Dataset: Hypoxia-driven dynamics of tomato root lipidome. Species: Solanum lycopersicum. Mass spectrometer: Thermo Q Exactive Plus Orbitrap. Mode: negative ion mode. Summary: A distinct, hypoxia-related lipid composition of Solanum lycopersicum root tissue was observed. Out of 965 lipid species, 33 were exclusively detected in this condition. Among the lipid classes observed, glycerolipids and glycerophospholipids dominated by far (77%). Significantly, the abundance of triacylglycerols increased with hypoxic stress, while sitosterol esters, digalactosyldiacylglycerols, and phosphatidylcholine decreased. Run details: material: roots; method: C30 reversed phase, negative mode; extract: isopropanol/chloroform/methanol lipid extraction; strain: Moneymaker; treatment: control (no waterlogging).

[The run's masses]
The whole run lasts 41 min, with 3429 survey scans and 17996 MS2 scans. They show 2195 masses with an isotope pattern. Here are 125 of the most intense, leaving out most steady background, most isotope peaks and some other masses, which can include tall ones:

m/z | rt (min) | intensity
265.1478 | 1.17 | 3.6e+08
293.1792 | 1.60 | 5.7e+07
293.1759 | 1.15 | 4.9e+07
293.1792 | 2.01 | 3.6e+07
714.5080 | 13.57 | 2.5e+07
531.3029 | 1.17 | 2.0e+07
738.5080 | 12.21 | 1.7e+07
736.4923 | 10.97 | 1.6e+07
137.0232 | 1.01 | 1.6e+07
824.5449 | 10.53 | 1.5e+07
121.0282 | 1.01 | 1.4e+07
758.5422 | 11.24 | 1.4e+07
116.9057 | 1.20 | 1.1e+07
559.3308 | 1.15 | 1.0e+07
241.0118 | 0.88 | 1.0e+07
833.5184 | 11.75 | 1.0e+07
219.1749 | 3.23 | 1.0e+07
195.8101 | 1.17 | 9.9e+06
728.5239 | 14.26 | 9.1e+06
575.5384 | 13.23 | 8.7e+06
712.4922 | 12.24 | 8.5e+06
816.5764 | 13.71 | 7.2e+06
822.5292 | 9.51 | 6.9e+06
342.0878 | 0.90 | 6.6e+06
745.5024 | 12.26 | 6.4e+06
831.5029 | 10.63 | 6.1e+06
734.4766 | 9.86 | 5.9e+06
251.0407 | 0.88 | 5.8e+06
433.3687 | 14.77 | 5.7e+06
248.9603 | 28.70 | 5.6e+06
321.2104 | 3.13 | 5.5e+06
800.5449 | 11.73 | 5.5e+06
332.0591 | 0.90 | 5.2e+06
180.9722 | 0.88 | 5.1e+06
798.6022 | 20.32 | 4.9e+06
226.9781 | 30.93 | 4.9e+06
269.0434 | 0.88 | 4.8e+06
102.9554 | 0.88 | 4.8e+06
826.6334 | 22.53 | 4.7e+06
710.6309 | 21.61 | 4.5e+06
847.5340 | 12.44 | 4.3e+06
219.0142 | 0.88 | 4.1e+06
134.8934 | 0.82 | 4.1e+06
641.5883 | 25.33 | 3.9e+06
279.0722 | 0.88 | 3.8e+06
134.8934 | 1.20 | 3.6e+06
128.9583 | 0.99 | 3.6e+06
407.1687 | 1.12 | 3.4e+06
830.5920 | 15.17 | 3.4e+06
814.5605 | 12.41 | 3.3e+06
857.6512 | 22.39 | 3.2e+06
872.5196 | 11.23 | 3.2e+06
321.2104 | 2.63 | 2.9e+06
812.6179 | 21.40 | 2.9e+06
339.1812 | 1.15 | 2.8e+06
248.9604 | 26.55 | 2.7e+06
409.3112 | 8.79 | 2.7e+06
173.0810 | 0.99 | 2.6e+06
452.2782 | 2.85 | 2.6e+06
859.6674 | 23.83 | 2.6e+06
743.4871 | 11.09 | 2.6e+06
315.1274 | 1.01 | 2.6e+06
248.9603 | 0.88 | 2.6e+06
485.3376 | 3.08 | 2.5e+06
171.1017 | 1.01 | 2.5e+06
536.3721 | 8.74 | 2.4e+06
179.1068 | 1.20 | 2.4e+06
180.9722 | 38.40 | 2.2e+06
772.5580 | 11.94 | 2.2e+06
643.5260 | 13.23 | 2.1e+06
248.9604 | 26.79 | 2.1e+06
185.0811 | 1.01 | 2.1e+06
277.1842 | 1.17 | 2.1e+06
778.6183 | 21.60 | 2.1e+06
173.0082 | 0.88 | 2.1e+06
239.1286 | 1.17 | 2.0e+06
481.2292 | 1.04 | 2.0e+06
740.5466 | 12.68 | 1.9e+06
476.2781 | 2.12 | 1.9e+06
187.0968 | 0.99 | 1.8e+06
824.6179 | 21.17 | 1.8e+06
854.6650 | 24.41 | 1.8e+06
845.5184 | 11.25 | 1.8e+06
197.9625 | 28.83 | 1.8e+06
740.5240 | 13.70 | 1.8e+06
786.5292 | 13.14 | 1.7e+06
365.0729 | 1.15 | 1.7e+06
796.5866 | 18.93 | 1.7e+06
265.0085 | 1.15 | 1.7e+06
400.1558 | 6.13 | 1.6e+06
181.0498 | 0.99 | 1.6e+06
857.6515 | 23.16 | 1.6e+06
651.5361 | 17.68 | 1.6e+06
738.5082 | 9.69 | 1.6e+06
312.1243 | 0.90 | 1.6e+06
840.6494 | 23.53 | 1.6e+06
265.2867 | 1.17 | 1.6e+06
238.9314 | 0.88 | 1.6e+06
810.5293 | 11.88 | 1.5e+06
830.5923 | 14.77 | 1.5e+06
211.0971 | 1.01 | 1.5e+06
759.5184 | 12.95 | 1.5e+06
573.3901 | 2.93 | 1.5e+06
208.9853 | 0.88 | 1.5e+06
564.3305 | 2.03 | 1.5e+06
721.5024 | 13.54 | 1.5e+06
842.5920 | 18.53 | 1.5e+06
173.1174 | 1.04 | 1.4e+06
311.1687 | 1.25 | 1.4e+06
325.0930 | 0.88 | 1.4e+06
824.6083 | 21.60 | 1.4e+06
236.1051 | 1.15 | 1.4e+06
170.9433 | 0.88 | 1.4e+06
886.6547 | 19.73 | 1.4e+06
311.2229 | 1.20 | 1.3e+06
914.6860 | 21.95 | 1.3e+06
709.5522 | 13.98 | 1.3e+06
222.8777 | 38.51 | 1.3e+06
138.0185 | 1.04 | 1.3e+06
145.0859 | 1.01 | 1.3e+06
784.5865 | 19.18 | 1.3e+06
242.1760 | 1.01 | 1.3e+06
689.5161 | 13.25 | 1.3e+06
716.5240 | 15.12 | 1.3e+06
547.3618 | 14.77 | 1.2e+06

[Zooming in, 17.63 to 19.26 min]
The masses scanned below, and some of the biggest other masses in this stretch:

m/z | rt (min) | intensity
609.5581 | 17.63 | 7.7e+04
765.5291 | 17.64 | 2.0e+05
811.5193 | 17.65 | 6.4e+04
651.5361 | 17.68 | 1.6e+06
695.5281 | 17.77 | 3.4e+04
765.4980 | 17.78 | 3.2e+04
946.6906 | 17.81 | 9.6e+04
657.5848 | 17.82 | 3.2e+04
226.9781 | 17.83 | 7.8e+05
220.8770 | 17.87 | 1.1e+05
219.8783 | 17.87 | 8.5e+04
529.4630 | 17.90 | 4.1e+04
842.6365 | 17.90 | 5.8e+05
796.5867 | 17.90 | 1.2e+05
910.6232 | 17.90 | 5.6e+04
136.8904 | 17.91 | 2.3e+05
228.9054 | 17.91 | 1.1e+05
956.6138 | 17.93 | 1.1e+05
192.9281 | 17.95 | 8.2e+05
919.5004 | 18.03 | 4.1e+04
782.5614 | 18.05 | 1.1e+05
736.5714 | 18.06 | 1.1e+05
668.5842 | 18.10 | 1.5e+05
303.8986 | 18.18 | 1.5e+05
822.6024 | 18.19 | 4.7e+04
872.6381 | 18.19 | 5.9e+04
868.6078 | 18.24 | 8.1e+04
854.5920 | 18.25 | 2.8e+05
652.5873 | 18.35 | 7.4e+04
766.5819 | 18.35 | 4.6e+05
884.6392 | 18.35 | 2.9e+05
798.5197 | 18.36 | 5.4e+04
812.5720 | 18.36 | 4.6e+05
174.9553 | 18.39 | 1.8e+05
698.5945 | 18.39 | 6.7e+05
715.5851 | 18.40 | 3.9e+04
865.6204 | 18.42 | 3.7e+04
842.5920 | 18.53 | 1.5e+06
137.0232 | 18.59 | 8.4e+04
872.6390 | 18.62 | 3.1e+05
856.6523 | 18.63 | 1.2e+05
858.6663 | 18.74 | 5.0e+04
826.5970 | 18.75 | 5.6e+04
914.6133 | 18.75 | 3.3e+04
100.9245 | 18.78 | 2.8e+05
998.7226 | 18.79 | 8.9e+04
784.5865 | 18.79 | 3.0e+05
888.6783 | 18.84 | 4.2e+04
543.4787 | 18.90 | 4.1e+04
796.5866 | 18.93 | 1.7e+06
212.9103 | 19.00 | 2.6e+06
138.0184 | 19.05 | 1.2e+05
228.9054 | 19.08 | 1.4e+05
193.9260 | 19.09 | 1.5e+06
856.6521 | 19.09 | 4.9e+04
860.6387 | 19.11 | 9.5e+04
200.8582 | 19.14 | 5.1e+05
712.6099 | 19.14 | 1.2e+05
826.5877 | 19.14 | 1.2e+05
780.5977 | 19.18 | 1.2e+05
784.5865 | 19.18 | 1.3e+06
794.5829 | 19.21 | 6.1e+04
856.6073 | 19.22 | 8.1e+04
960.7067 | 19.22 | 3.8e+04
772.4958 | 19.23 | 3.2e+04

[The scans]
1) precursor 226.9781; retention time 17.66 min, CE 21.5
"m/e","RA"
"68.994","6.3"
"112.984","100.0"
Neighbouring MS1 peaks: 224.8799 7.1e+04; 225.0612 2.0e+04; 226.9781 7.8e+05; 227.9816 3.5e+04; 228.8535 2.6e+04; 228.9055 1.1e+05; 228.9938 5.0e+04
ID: Likely inorganic or metal-containing ion. This scan alone may not settle the call.

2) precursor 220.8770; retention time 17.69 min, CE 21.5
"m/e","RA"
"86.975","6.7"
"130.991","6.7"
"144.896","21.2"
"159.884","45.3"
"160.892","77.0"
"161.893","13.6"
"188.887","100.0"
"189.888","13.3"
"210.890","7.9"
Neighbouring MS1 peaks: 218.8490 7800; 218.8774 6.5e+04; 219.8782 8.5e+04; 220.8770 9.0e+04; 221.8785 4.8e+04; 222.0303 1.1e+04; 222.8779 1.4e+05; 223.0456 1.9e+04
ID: Likely inorganic or metal-containing ion.

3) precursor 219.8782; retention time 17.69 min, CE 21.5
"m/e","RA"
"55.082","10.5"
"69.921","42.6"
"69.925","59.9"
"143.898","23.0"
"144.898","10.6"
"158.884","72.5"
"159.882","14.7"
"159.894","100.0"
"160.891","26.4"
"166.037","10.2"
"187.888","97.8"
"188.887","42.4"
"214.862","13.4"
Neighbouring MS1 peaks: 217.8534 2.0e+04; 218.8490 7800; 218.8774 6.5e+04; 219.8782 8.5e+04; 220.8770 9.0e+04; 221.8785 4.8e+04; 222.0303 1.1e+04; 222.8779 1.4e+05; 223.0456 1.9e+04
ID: Likely inorganic or metal-containing ion.

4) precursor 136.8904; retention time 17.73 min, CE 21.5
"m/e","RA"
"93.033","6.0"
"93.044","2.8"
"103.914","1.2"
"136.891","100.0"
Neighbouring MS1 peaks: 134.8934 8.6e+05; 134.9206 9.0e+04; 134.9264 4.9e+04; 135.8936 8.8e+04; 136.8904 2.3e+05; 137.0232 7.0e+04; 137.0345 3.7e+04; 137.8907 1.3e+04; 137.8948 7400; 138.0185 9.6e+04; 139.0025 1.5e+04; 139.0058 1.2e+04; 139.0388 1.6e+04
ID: Likely inorganic or metal-containing ion. This scan alone may not settle the call.

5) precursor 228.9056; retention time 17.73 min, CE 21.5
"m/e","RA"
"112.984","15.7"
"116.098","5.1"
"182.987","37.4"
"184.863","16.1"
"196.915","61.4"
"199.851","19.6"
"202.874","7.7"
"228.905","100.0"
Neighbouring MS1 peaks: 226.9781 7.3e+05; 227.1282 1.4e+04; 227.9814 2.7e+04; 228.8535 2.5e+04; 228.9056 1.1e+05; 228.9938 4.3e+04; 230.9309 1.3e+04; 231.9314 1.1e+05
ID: Likely inorganic or metal-containing ion.

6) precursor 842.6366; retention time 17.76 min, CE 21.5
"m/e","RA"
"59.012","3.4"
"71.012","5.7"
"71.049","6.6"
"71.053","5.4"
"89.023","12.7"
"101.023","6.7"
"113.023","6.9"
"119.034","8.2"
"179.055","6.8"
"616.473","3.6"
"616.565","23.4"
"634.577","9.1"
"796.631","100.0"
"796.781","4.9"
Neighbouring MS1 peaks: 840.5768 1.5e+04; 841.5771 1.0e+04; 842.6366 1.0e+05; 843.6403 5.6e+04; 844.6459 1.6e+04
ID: Ion formula C47H88NO11-; adduct and structure open.
Annotated peaks: 796.631 = C46H86NO9-; 634.577 = C40H76NO4-; 179.055 = C6H11O6-

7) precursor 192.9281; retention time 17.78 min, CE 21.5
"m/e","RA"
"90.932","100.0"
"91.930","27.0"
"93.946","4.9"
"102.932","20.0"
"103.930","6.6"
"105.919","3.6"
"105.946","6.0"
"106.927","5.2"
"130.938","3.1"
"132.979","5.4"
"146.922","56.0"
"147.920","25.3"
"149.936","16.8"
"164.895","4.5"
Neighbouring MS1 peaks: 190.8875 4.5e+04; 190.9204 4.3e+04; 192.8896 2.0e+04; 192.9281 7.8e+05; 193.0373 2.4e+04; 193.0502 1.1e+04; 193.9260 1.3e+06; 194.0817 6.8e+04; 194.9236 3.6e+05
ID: Likely inorganic or metal-containing ion.

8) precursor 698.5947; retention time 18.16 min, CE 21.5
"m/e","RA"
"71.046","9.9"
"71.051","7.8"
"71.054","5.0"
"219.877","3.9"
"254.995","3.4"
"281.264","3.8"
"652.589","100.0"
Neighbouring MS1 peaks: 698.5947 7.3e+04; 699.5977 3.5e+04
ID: Ion formula C41H80NO7-; adduct and structure open.
Annotated peaks: 652.589 = C40H78NO5-; 71.051 = C4H7O-

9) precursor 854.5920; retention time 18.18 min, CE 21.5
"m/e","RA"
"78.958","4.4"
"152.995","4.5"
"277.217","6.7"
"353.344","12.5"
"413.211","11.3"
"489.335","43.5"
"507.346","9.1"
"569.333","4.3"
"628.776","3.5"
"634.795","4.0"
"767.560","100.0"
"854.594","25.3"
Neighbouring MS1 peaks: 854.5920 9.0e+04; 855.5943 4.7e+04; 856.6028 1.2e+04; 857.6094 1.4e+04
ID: Likely formula C47H86NO10P ([M-H]-, ion C47H85NO10P-). Likely class: Glycerophospholipids.
Annotated peaks: 854.594 = C47H85NO10P- (precursor); 767.560 = C44H80O8P-; 507.346 = C26H52O7P-; 489.335 = C26H50O6P-; 413.211 = C21H34O6P-; 277.217 = C18H29O2-

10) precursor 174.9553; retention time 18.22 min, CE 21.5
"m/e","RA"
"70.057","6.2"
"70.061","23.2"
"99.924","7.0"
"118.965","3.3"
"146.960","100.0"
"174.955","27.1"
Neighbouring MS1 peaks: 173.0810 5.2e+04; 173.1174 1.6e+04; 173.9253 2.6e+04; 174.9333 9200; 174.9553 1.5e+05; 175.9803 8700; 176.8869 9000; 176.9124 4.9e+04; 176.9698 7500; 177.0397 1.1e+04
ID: Likely inorganic or metal-containing ion. This scan alone may not settle the call.

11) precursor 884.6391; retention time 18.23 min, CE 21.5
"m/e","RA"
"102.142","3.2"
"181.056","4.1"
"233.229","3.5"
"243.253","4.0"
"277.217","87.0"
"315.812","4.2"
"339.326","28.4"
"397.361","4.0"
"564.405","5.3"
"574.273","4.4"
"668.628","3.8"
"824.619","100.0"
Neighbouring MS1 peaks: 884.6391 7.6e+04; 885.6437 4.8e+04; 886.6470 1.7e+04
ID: Fragments are those of a phosphatidylcholine. Mass fits PC 18:3_22:0, C48H90NO8P, as [M+HCOO]-.
Annotated peaks: 824.619 = C47H87NO8P-; 339.326 = C22H43O2-; 277.217 = C18H29O2-

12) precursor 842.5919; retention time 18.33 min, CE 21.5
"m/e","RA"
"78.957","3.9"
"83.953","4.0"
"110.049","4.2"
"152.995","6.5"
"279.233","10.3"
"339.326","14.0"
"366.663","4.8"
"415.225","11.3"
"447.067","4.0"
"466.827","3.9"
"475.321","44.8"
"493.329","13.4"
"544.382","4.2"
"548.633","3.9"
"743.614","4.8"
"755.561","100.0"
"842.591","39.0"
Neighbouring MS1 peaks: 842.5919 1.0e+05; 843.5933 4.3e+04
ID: Likely formula C46H86NO10P ([M-H]-, ion C46H85NO10P-). Likely class: Glycerophospholipids.
Annotated peaks: 842.591 = C46H85NO10P- (precursor); 755.561 = C43H80O8P-; 493.329 = C25H50O7P-; 475.321 = C28H46NO3P-•; 415.225 = C21H36O6P-; 339.326 = C22H43O2-; 279.233 = C18H31O2-; 152.995 = C3H6O5P-

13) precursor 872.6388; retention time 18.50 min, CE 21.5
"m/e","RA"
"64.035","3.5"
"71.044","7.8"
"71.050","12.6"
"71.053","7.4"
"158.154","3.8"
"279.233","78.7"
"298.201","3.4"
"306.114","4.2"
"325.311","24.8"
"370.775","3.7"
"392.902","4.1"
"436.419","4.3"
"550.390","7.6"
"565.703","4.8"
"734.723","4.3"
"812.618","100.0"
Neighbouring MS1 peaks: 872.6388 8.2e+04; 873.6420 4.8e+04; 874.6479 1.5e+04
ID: [M+HCOO]- of PC 18:2_21:0, C47H90NO8P (rule-based lipid annotation).
Annotated peaks: 812.618 = C46H87NO8P-; 325.311 = C21H41O2-; 306.114 = C19H16NO3-; 279.233 = C18H31O2-; 71.050 = C4H7O-

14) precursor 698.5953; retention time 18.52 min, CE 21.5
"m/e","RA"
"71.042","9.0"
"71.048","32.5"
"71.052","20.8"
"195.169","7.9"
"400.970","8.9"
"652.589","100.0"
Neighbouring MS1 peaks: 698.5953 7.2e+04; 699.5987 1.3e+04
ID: Ion formula C41H80NO7-; adduct and structure open.
Annotated peaks: 652.589 = C40H78NO5-

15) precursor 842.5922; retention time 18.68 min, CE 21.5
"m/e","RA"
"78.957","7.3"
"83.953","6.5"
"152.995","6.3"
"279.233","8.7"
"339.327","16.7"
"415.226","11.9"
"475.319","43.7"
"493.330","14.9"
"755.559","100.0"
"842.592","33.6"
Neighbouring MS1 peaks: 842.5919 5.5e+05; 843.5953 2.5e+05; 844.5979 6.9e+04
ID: Likely formula C46H86NO10P ([M-H]-, ion C46H85NO10P-).
Annotated peaks: 842.592 = C46H85NO10P- (precursor); 755.559 = C43H80O8P-; 493.330 = C25H50O7P-; 475.319 = C25H48O6P-; 415.226 = C21H36O6P-; 339.327 = C22H43O2-; 279.233 = C18H31O2-; 152.995 = C3H6O5P-

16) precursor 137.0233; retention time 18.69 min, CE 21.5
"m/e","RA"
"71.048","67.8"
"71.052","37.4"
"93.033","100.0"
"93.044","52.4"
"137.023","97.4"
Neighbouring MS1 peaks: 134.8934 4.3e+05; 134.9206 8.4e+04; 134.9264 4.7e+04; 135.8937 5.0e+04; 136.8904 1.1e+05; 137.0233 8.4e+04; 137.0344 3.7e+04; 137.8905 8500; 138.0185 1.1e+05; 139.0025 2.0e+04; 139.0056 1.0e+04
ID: Likely inorganic or metal-containing ion. This scan alone may not settle the call. The spectrum may be mixed.

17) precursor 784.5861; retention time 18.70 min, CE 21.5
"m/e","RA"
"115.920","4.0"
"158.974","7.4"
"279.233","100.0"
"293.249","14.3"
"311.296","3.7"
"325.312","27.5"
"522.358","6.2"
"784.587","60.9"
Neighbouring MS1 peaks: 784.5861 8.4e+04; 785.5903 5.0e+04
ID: Level 3: PE 18:2_21:0 | C44H84NO8P | [M-H]-.
Annotated peaks: 784.587 = C44H83NO8P- (precursor); 325.312 = C21H41O2-; 293.249 = C19H33O2-; 279.233 = C18H31O2-

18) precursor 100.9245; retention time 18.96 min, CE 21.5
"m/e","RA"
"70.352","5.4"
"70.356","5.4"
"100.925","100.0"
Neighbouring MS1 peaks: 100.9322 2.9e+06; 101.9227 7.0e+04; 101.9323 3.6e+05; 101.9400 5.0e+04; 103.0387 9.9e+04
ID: Likely inorganic or metal-containing ion. This scan alone may not settle the call. The spectrum may be mixed.

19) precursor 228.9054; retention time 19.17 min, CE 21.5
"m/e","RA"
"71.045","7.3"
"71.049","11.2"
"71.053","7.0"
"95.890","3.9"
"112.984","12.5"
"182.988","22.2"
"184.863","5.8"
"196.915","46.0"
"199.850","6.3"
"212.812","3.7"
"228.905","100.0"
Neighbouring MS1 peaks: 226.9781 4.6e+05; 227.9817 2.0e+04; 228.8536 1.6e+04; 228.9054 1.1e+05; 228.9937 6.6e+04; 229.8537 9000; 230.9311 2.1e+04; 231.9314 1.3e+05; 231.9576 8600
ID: Likely inorganic or metal-containing ion.

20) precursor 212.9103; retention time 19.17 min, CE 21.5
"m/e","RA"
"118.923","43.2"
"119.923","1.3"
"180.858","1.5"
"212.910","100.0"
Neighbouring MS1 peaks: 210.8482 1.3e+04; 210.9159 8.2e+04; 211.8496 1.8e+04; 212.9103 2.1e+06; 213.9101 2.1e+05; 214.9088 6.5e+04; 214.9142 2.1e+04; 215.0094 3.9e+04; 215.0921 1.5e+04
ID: Likely inorganic or metal-containing ion.

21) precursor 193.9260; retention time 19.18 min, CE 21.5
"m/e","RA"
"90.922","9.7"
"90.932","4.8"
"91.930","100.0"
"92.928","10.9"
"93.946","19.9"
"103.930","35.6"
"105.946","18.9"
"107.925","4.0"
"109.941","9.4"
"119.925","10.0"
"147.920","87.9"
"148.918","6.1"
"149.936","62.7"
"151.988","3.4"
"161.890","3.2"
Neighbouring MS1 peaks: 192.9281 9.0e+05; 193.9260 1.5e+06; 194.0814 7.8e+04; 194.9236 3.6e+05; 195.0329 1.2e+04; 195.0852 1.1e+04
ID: Likely inorganic or metal-containing ion.

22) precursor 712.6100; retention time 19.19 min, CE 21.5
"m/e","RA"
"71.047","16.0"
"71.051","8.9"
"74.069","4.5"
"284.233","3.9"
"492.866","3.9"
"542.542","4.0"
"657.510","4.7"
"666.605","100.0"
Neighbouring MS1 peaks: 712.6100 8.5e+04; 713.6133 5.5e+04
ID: Ion formula C42H82NO7-; adduct and structure open. This scan alone may not settle the call.
Annotated peaks: 666.605 = C41H80NO5-; 71.051 = C4H7O-

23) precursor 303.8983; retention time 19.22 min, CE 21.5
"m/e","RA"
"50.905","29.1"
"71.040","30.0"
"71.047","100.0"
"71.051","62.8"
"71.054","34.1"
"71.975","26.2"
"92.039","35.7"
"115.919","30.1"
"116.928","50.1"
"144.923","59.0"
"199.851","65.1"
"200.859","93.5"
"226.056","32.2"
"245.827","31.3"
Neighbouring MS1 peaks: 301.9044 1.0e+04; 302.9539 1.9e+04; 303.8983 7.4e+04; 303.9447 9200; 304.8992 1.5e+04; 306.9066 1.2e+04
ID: Likely inorganic or metal-containing ion.

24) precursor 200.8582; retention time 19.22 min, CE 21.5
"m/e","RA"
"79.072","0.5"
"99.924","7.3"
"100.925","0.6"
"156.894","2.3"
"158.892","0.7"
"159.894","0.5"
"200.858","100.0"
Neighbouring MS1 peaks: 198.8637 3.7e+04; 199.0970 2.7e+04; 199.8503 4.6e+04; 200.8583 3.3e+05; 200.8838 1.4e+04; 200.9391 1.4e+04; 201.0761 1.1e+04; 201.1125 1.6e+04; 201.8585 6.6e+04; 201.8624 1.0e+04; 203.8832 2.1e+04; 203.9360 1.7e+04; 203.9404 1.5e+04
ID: Likely inorganic or metal-containing ion.

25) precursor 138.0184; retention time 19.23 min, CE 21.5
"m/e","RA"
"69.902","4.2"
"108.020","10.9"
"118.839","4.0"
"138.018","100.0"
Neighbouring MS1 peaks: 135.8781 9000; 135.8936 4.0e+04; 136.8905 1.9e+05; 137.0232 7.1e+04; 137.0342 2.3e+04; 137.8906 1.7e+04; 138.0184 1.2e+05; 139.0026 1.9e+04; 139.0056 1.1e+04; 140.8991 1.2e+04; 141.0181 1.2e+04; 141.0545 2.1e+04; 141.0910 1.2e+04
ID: Likely inorganic or metal-containing ion. This scan alone may not settle the call.

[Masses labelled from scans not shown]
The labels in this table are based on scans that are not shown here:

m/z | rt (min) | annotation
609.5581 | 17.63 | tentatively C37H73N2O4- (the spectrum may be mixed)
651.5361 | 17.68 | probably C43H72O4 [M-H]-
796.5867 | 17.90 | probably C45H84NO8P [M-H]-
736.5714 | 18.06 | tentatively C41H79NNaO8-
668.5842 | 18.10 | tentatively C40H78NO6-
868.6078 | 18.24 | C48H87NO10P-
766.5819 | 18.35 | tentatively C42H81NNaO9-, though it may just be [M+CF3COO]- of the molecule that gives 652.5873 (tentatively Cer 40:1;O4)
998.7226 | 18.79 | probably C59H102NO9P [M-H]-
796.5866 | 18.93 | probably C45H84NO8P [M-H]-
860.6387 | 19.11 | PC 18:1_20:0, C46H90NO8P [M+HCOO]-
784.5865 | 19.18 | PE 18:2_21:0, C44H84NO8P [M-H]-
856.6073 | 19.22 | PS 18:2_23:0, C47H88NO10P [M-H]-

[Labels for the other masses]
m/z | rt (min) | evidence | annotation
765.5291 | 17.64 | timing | probably [M+CF3COO]- of the molecule that gives 651.5361 (C43H72O4)
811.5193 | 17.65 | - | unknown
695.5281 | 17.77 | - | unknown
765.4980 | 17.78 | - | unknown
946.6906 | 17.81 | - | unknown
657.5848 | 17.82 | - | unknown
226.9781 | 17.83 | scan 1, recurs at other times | probably an inorganic or metal-containing ion (perhaps background, or a peak's tail)
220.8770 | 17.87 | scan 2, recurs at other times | probably an inorganic or metal-containing ion (perhaps background, or a peak's tail)
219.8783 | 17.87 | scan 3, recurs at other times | probably an inorganic or metal-containing ion (perhaps background, or a peak's tail)
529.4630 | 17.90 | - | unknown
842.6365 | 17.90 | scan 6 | C47H88NO11-
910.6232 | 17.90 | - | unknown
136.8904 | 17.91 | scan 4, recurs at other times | probably an inorganic or metal-containing ion (perhaps background, or a peak's tail)
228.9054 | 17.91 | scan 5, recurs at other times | probably an inorganic or metal-containing ion (perhaps background, or a peak's tail)
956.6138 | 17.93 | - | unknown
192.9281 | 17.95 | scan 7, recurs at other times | probably an inorganic or metal-containing ion (perhaps background, or a peak's tail)
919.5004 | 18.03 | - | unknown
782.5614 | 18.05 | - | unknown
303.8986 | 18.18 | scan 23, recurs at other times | probably an inorganic or metal-containing ion (perhaps background, or a peak's tail)
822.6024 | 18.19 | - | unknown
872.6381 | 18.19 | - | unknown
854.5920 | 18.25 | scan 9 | probably C47H86NO10P [M-H]-
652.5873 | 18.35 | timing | probably [M-H]- of the molecule that gives 698.5945 (C40H79NO5)
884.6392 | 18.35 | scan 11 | PC 18:3_22:0, C48H90NO8P [M+HCOO]-
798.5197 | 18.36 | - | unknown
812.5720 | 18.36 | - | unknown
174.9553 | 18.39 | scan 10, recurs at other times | probably an inorganic or metal-containing ion (perhaps background, or a peak's tail)
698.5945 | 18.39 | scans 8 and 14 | C41H80NO7-, which with 652.5873 and 715.5851 fits [M+HCOO]- of C40H79NO5
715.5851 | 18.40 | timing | probably [M+NO3]- of the molecule that gives 698.5945 (C40H79NO5)
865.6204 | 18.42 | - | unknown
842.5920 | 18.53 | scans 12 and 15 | probably C46H86NO10P [M-H]-
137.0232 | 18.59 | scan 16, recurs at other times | probably an inorganic or metal-containing ion (perhaps background, or a peak's tail)
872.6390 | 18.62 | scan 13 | PC 18:2_21:0, C47H90NO8P [M+HCOO]-
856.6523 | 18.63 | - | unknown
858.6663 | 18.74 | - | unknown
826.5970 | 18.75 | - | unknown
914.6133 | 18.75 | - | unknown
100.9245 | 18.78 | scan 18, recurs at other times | probably an inorganic or metal-containing ion (perhaps background, or a peak's tail)
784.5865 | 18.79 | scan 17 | PE 18:2_21:0, C44H84NO8P [M-H]-
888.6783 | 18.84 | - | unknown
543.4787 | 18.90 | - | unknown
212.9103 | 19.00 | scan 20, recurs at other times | probably an inorganic or metal-containing ion (perhaps background, or a peak's tail)
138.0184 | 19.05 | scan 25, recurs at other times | probably an inorganic or metal-containing ion (perhaps background, or a peak's tail)
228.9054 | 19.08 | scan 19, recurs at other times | probably an inorganic or metal-containing ion (perhaps background, or a peak's tail)
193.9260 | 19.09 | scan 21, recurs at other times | probably an inorganic or metal-containing ion (perhaps background, or a peak's tail)
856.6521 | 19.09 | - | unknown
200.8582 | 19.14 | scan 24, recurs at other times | probably an inorganic or metal-containing ion (perhaps background, or a peak's tail)
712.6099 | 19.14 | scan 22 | probably C42H82NO7-
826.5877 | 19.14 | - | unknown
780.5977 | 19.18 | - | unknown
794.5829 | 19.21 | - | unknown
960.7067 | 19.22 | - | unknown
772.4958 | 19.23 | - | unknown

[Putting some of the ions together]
- At 17.68 min, 2 masses probably come from one molecule, C43H72O4: 651.5361 [M-H]- and 765.5291 [M+CF3COO]-.
- At 18.39 min, 3 masses probably come from one molecule, C40H79NO5: 698.5945 [M+HCOO]-, 652.5873 [M-H]- and 715.5851 [M+NO3]-.